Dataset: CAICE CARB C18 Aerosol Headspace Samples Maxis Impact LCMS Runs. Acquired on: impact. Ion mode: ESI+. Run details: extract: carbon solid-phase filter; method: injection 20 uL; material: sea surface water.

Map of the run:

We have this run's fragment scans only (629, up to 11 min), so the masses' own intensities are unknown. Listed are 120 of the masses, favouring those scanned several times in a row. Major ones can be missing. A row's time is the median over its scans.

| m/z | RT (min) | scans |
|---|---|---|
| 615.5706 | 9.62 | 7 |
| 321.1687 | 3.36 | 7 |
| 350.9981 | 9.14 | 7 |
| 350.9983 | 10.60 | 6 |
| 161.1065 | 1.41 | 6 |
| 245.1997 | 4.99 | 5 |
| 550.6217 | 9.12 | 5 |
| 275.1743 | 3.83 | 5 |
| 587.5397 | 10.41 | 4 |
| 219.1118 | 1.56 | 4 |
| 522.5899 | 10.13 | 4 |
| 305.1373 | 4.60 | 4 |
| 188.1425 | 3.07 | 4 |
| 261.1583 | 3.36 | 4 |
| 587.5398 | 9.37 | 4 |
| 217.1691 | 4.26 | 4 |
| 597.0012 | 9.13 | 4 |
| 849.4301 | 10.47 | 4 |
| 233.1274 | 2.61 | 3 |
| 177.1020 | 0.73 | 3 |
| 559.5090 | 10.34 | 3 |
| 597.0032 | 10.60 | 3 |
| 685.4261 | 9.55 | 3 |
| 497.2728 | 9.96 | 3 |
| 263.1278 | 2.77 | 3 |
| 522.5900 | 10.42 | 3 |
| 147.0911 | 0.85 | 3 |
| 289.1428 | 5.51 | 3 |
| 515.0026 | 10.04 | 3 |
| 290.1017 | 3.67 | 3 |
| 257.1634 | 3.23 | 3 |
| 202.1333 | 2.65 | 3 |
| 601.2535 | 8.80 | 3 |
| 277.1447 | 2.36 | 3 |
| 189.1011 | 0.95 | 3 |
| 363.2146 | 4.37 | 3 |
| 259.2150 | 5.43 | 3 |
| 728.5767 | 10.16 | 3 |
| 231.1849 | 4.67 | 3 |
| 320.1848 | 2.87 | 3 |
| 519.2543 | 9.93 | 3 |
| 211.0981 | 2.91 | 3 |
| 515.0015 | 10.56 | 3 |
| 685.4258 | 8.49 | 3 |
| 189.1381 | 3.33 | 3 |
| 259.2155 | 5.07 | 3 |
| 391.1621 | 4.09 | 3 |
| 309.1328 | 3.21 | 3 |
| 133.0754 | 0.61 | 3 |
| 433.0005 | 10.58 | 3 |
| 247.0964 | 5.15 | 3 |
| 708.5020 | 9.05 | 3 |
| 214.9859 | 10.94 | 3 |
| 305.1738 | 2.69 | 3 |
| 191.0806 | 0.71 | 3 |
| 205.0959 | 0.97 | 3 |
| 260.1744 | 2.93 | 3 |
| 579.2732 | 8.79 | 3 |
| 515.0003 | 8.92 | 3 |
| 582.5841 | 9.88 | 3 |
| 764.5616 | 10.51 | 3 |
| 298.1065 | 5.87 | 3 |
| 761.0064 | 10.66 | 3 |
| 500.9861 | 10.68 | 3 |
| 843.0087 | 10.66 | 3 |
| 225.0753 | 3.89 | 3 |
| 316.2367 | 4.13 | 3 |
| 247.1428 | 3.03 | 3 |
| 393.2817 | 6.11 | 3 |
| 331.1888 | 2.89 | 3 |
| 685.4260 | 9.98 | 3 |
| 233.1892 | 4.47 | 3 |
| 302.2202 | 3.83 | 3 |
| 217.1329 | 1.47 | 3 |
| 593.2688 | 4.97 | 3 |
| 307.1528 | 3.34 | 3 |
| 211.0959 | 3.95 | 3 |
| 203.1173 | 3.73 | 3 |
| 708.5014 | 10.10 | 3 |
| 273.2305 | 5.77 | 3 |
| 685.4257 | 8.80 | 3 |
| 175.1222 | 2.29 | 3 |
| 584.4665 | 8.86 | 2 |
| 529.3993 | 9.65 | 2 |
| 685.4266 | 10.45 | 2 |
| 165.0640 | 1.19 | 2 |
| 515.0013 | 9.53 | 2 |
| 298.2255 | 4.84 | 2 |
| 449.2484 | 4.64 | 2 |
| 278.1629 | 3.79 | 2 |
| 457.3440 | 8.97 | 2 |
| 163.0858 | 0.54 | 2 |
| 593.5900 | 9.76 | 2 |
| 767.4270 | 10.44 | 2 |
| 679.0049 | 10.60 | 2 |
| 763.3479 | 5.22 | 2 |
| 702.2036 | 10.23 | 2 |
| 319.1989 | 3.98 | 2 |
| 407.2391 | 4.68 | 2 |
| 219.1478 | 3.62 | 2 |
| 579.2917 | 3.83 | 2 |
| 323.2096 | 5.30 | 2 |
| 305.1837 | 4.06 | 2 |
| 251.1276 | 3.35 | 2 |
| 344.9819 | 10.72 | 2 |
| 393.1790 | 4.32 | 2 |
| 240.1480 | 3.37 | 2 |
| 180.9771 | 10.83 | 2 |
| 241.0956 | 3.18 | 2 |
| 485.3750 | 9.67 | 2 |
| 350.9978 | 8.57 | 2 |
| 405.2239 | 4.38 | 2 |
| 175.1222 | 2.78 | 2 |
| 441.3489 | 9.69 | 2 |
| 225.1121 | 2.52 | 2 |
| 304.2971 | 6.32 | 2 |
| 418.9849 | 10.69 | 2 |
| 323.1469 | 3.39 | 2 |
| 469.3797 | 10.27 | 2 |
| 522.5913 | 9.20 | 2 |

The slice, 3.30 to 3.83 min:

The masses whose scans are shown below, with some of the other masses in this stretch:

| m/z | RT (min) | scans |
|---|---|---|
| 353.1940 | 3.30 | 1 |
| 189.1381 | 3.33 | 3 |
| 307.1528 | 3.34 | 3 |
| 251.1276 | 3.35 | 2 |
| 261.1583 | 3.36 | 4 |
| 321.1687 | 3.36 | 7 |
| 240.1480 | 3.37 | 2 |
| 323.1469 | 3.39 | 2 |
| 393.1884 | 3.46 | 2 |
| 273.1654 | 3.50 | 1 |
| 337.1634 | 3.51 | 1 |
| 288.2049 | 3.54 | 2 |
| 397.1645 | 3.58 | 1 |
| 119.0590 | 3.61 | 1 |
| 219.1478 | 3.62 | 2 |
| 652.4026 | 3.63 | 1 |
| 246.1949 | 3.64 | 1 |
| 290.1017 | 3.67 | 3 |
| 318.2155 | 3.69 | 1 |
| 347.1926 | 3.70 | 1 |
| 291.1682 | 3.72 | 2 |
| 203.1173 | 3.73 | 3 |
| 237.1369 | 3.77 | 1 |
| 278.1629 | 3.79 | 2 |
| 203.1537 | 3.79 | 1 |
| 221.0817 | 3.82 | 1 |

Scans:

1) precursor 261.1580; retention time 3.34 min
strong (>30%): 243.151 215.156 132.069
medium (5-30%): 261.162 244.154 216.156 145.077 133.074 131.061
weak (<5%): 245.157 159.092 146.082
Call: Ion C15H21N2O2+, likely [M+H]+ of C15H20N2O2; structure open. (p = 1.00).
Chance of each structure for C15H20N2O2 [M+H]+:
21% O=C(O)CCCCCCCc1nc2ccccc2[nH]1 (in silico)
79% none of these
Peak formulas, by exact mass:
m/z 261.162 C15H21N2O2+ precursor
m/z 243.151 C15H19N2O+ loss of H2O
m/z 215.156 C14H19N2+ loss of CH2O2
m/z 145.077 C9H9N2+
m/z 131.061 C8H7N2+

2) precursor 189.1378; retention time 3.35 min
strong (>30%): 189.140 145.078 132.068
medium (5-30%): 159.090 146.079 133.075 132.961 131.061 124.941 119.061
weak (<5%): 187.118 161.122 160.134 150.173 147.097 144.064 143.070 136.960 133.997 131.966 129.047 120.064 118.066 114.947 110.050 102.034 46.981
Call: Ion C12H17N2+, likely [M+H]+ of C12H16N2; structure open. This scan alone may not settle the call. (p = 0.93).
Chance of each structure for C12H16N2 [M+H]+:
27% 2-pentyl-1H-benzimidazole, CCCCCc1nc2ccccc2[nH]1
5% 2-(3-methylbutyl)-1H-benzimidazole, CC(C)CCc1nc2ccccc2[nH]1
68% none of these
Peak formulas, by exact mass:
m/z 189.140 C12H17N2+ precursor
m/z 159.090 C10H11N2+ loss of C2H6
m/z 133.075 C8H9N2+ loss of C4H8
m/z 131.061 C8H7N2+ loss of C4H10
m/z 119.061 C7H7N2+ loss of C5H10
m/z 118.066 C8H8N+ loss of C4H9N

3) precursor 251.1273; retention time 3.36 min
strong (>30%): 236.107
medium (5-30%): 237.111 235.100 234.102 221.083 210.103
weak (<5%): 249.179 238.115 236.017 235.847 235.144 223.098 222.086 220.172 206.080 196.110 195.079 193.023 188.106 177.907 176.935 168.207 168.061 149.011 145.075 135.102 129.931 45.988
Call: Ion C15H15N4+, likely [M+H]+ of C15H14N4; structure open. This scan alone may not settle the call. (p = 0.83).
Peak formulas, by exact mass:
m/z 235.100 C14H11N4+ loss of CH4
m/z 234.102 C15H12N3+ loss of NH3
m/z 221.083 C13H9N4+ loss of C2H6
m/z 210.103 C13H12N3+ loss of C2H3N

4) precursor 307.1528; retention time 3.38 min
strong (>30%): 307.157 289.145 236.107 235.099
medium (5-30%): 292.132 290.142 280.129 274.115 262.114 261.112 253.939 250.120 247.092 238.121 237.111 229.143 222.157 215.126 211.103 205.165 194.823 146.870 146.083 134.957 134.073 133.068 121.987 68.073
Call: Best ion formula, uncertain: C17H23O5+. The call may need more than this one scan. (p = 0.58).
Peak formulas, by exact mass:
m/z 307.157 C17H23O5+ precursor
m/z 289.145 C17H21O4+ loss of H2O
m/z 261.112 C15H17O4+ loss of C2H6O
m/z 235.099 C13H15O4+ loss of C4H8O
m/z 215.126 C11H19O4+ loss of C6H4O

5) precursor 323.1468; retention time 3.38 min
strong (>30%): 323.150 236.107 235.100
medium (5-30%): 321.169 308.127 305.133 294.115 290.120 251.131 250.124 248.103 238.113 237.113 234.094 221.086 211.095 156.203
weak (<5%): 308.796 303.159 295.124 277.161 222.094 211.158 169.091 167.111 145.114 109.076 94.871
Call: Reads as metal adduct ion. (p = 0.56)

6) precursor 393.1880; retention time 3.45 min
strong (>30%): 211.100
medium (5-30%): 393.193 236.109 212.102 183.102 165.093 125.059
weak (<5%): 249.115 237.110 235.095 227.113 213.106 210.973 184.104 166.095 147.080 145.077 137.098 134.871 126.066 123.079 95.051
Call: Best ion formula, uncertain: C21H29O7+. This scan alone may not settle the call. Much of the strong signal is not assigned to this ion.

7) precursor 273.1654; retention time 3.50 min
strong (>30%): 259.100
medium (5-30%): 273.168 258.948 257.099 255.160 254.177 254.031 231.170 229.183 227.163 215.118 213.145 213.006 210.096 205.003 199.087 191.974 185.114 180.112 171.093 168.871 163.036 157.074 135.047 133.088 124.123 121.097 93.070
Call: Neutral losses: CH2O2 to 227.163, C2H4O2 to 213.145.

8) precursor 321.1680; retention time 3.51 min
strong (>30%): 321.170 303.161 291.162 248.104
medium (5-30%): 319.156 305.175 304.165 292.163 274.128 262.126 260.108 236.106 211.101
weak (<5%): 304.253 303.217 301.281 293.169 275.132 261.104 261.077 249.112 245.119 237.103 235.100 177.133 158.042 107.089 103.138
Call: Reads as metal adduct ion. (p = 0.63)

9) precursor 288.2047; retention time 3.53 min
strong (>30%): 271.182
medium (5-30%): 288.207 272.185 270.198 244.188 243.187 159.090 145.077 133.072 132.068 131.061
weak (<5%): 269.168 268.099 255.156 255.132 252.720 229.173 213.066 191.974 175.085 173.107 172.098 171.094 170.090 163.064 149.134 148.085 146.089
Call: Ion C17H26N3O+, likely [M+H]+ of C17H25N3O; structure open. (p = 0.72).
Peak formulas, by exact mass:
m/z 288.207 C17H26N3O+ precursor
m/z 271.182 C17H23N2O+ loss of NH3
m/z 270.198 C17H24N3+ loss of H2O
m/z 243.187 C16H23N2+ loss of CH3NO
m/z 145.077 C9H9N2+
m/z 131.061 C8H7N2+

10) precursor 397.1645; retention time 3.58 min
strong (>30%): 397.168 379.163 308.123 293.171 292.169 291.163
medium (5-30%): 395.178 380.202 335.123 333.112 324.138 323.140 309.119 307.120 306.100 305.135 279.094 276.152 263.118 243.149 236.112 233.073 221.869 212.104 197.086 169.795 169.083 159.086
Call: Neutral losses: C3H9NO2 to 306.100.

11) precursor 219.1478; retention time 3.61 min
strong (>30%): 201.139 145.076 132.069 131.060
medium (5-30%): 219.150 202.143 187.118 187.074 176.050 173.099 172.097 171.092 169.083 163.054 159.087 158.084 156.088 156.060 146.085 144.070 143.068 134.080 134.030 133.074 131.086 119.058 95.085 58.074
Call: Ion C13H19N2O+, likely [M+H]+ of C13H18N2O; structure open. (p = 0.81).
Peak formulas, by exact mass:
m/z 219.150 C13H19N2O+ precursor
m/z 201.139 C13H17N2+ loss of H2O
m/z 171.092 C11H11N2+
m/z 145.076 C9H9N2+ loss of C4H10O
m/z 131.086 C10H11+ loss of C3H8N2O
m/z 131.060 C8H7N2+ loss of C5H12O
m/z 95.085 C7H11+

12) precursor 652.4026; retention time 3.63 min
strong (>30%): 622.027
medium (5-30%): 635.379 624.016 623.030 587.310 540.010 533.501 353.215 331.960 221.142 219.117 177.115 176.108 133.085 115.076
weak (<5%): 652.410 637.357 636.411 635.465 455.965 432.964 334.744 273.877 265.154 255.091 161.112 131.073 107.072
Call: Best ion formula, uncertain: C28H62NO15+. This scan alone may not settle the call. Much of the strong signal is not assigned to this ion.

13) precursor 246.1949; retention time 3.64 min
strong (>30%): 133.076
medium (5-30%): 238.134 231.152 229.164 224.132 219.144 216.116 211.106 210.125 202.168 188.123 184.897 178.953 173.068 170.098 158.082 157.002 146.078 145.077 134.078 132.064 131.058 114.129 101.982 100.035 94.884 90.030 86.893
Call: Formula candidates: C15H24N3+ 0.59. The first would be C15H23N3 as [M+H]+. Assuming C15H24N3+: fragment formulas: 145.077 C9H9N2+, 133.076 C8H9N2+, 114.129 C7H16N+.

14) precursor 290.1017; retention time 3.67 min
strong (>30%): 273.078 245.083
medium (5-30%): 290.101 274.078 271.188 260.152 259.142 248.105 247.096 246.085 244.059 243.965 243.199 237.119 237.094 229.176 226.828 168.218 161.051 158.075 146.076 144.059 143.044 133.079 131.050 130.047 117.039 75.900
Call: Neutral losses: NH3 to 273.078, CH3NO to 245.083.

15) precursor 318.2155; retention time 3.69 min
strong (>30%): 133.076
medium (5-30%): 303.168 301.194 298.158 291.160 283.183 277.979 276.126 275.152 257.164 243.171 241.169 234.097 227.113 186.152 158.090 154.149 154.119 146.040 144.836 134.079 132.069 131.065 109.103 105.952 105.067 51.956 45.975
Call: Fragments with one fitting formula: 109.103 C8H13+. Formula candidates: C16H33NO3P+ 0.15.

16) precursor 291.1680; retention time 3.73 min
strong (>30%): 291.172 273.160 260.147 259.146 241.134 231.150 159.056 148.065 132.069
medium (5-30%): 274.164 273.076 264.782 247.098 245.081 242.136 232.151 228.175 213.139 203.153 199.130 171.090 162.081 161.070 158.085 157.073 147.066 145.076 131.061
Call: Ion C16H23N2O3+, likely [M+H]+ of C16H22N2O3; structure open. (p = 0.87).
Peak formulas, by exact mass:
m/z 291.172 C16H23N2O3+ precursor
m/z 273.160 C16H21N2O2+ loss of H2O
m/z 259.146 C15H19N2O2+ loss of CH4O
m/z 241.134 C15H17N2O+
m/z 231.150 C14H19N2O+ loss of C2H4O2
m/z 213.139 C14H17N2+ loss of C2H6O3
m/z 203.153 C13H19N2+ loss of C3H4O3
m/z 171.090 C11H11N2+
m/z 161.070 C9H9N2O+
m/z 159.056 C9H7N2O+
m/z 145.076 C9H9N2+
m/z 131.061 C8H7N2+

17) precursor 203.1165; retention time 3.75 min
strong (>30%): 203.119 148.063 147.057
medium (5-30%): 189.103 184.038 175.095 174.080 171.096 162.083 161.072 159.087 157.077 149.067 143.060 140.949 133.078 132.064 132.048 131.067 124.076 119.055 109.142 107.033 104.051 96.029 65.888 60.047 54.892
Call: Best ion formula, uncertain: C12H15N2O+. (p = 0.81).
Peak formulas, by exact mass:
m/z 203.119 C12H15N2O+ precursor
m/z 189.103 C11H13N2O+ loss of CH2
m/z 161.072 C9H9N2O+ loss of C3H6
m/z 157.077 C10H9N2+ loss of C2H6O
m/z 147.057 C8H7N2O+ loss of C4H8
m/z 143.060 C9H7N2+ loss of C3H8O
m/z 124.076 C7H10NO+ loss of C5H5N
m/z 104.051 C7H6N+ loss of C5H9NO

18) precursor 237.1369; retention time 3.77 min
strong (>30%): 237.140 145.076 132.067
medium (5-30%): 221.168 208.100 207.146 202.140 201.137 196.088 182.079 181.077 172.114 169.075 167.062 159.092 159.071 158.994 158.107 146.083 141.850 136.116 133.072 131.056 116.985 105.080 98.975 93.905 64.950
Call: Ion C16H17N2+, likely [M+H]+ of C16H16N2; structure open. (p = 0.76).
Peak formulas, by exact mass:
m/z 237.140 C16H17N2+ precursor
m/z 181.077 C12H9N2+ loss of C4H8
m/z 172.114 C12H14N+ loss of C4H3N
m/z 169.075 C11H9N2+ loss of C5H8
m/z 167.062 C11H7N2+ loss of C5H10
m/z 159.092 C10H11N2+ loss of C6H6
m/z 145.076 C9H9N2+ loss of C7H8

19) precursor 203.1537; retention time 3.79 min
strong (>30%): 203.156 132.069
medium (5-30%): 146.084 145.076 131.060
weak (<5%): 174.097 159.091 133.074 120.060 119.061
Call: Ion C13H19N2+, likely [M+H]+ of C13H18N2; structure open. (p = 0.98).
Chance of each structure for C13H18N2 [M+H]+:
46% 2-hexyl-1H-benzimidazole, CCCCCCc1nc2ccccc2[nH]1
54% none of these
Peak formulas, by exact mass:
m/z 203.156 C13H19N2+ precursor
m/z 145.076 C9H9N2+ loss of C4H10
m/z 131.060 C8H7N2+ loss of C5H12
m/z 119.061 C7H7N2+ loss of C6H12

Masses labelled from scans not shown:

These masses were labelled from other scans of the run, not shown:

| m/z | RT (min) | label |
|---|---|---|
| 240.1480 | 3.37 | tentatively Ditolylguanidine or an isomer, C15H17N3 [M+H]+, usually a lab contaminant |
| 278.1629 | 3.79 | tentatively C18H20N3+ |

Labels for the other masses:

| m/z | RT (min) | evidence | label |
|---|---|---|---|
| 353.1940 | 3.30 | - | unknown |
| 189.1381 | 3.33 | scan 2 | probably C12H16N2 [M+H]+ |
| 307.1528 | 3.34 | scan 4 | tentatively C17H23O5+ |
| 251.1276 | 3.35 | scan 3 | probably C15H14N4 [M+H]+ |
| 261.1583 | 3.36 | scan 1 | probably C15H20N2O2 [M+H]+ |
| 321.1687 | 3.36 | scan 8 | probably a metal adduct ion |
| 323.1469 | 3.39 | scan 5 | probably a metal adduct ion |
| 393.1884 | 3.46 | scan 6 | tentatively C21H29O7+ (the spectrum may be mixed) |
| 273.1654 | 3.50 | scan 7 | unknown |
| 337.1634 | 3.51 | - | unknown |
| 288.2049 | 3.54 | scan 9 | probably C17H25N3O [M+H]+ |
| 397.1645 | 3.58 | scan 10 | unknown |
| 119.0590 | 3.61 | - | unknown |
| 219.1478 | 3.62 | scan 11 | probably C13H18N2O [M+H]+ |
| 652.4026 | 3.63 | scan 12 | tentatively C28H62NO15+ (the spectrum may be mixed) |
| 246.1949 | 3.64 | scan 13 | unknown |
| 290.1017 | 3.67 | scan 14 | unknown |
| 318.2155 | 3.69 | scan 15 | unknown |
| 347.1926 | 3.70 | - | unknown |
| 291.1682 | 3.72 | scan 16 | probably C16H22N2O3 [M+H]+ |
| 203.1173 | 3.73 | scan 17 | tentatively C12H15N2O+ |
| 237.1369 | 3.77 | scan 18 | probably C16H16N2 [M+H]+ |
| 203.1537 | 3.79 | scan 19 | probably C13H18N2 [M+H]+ |
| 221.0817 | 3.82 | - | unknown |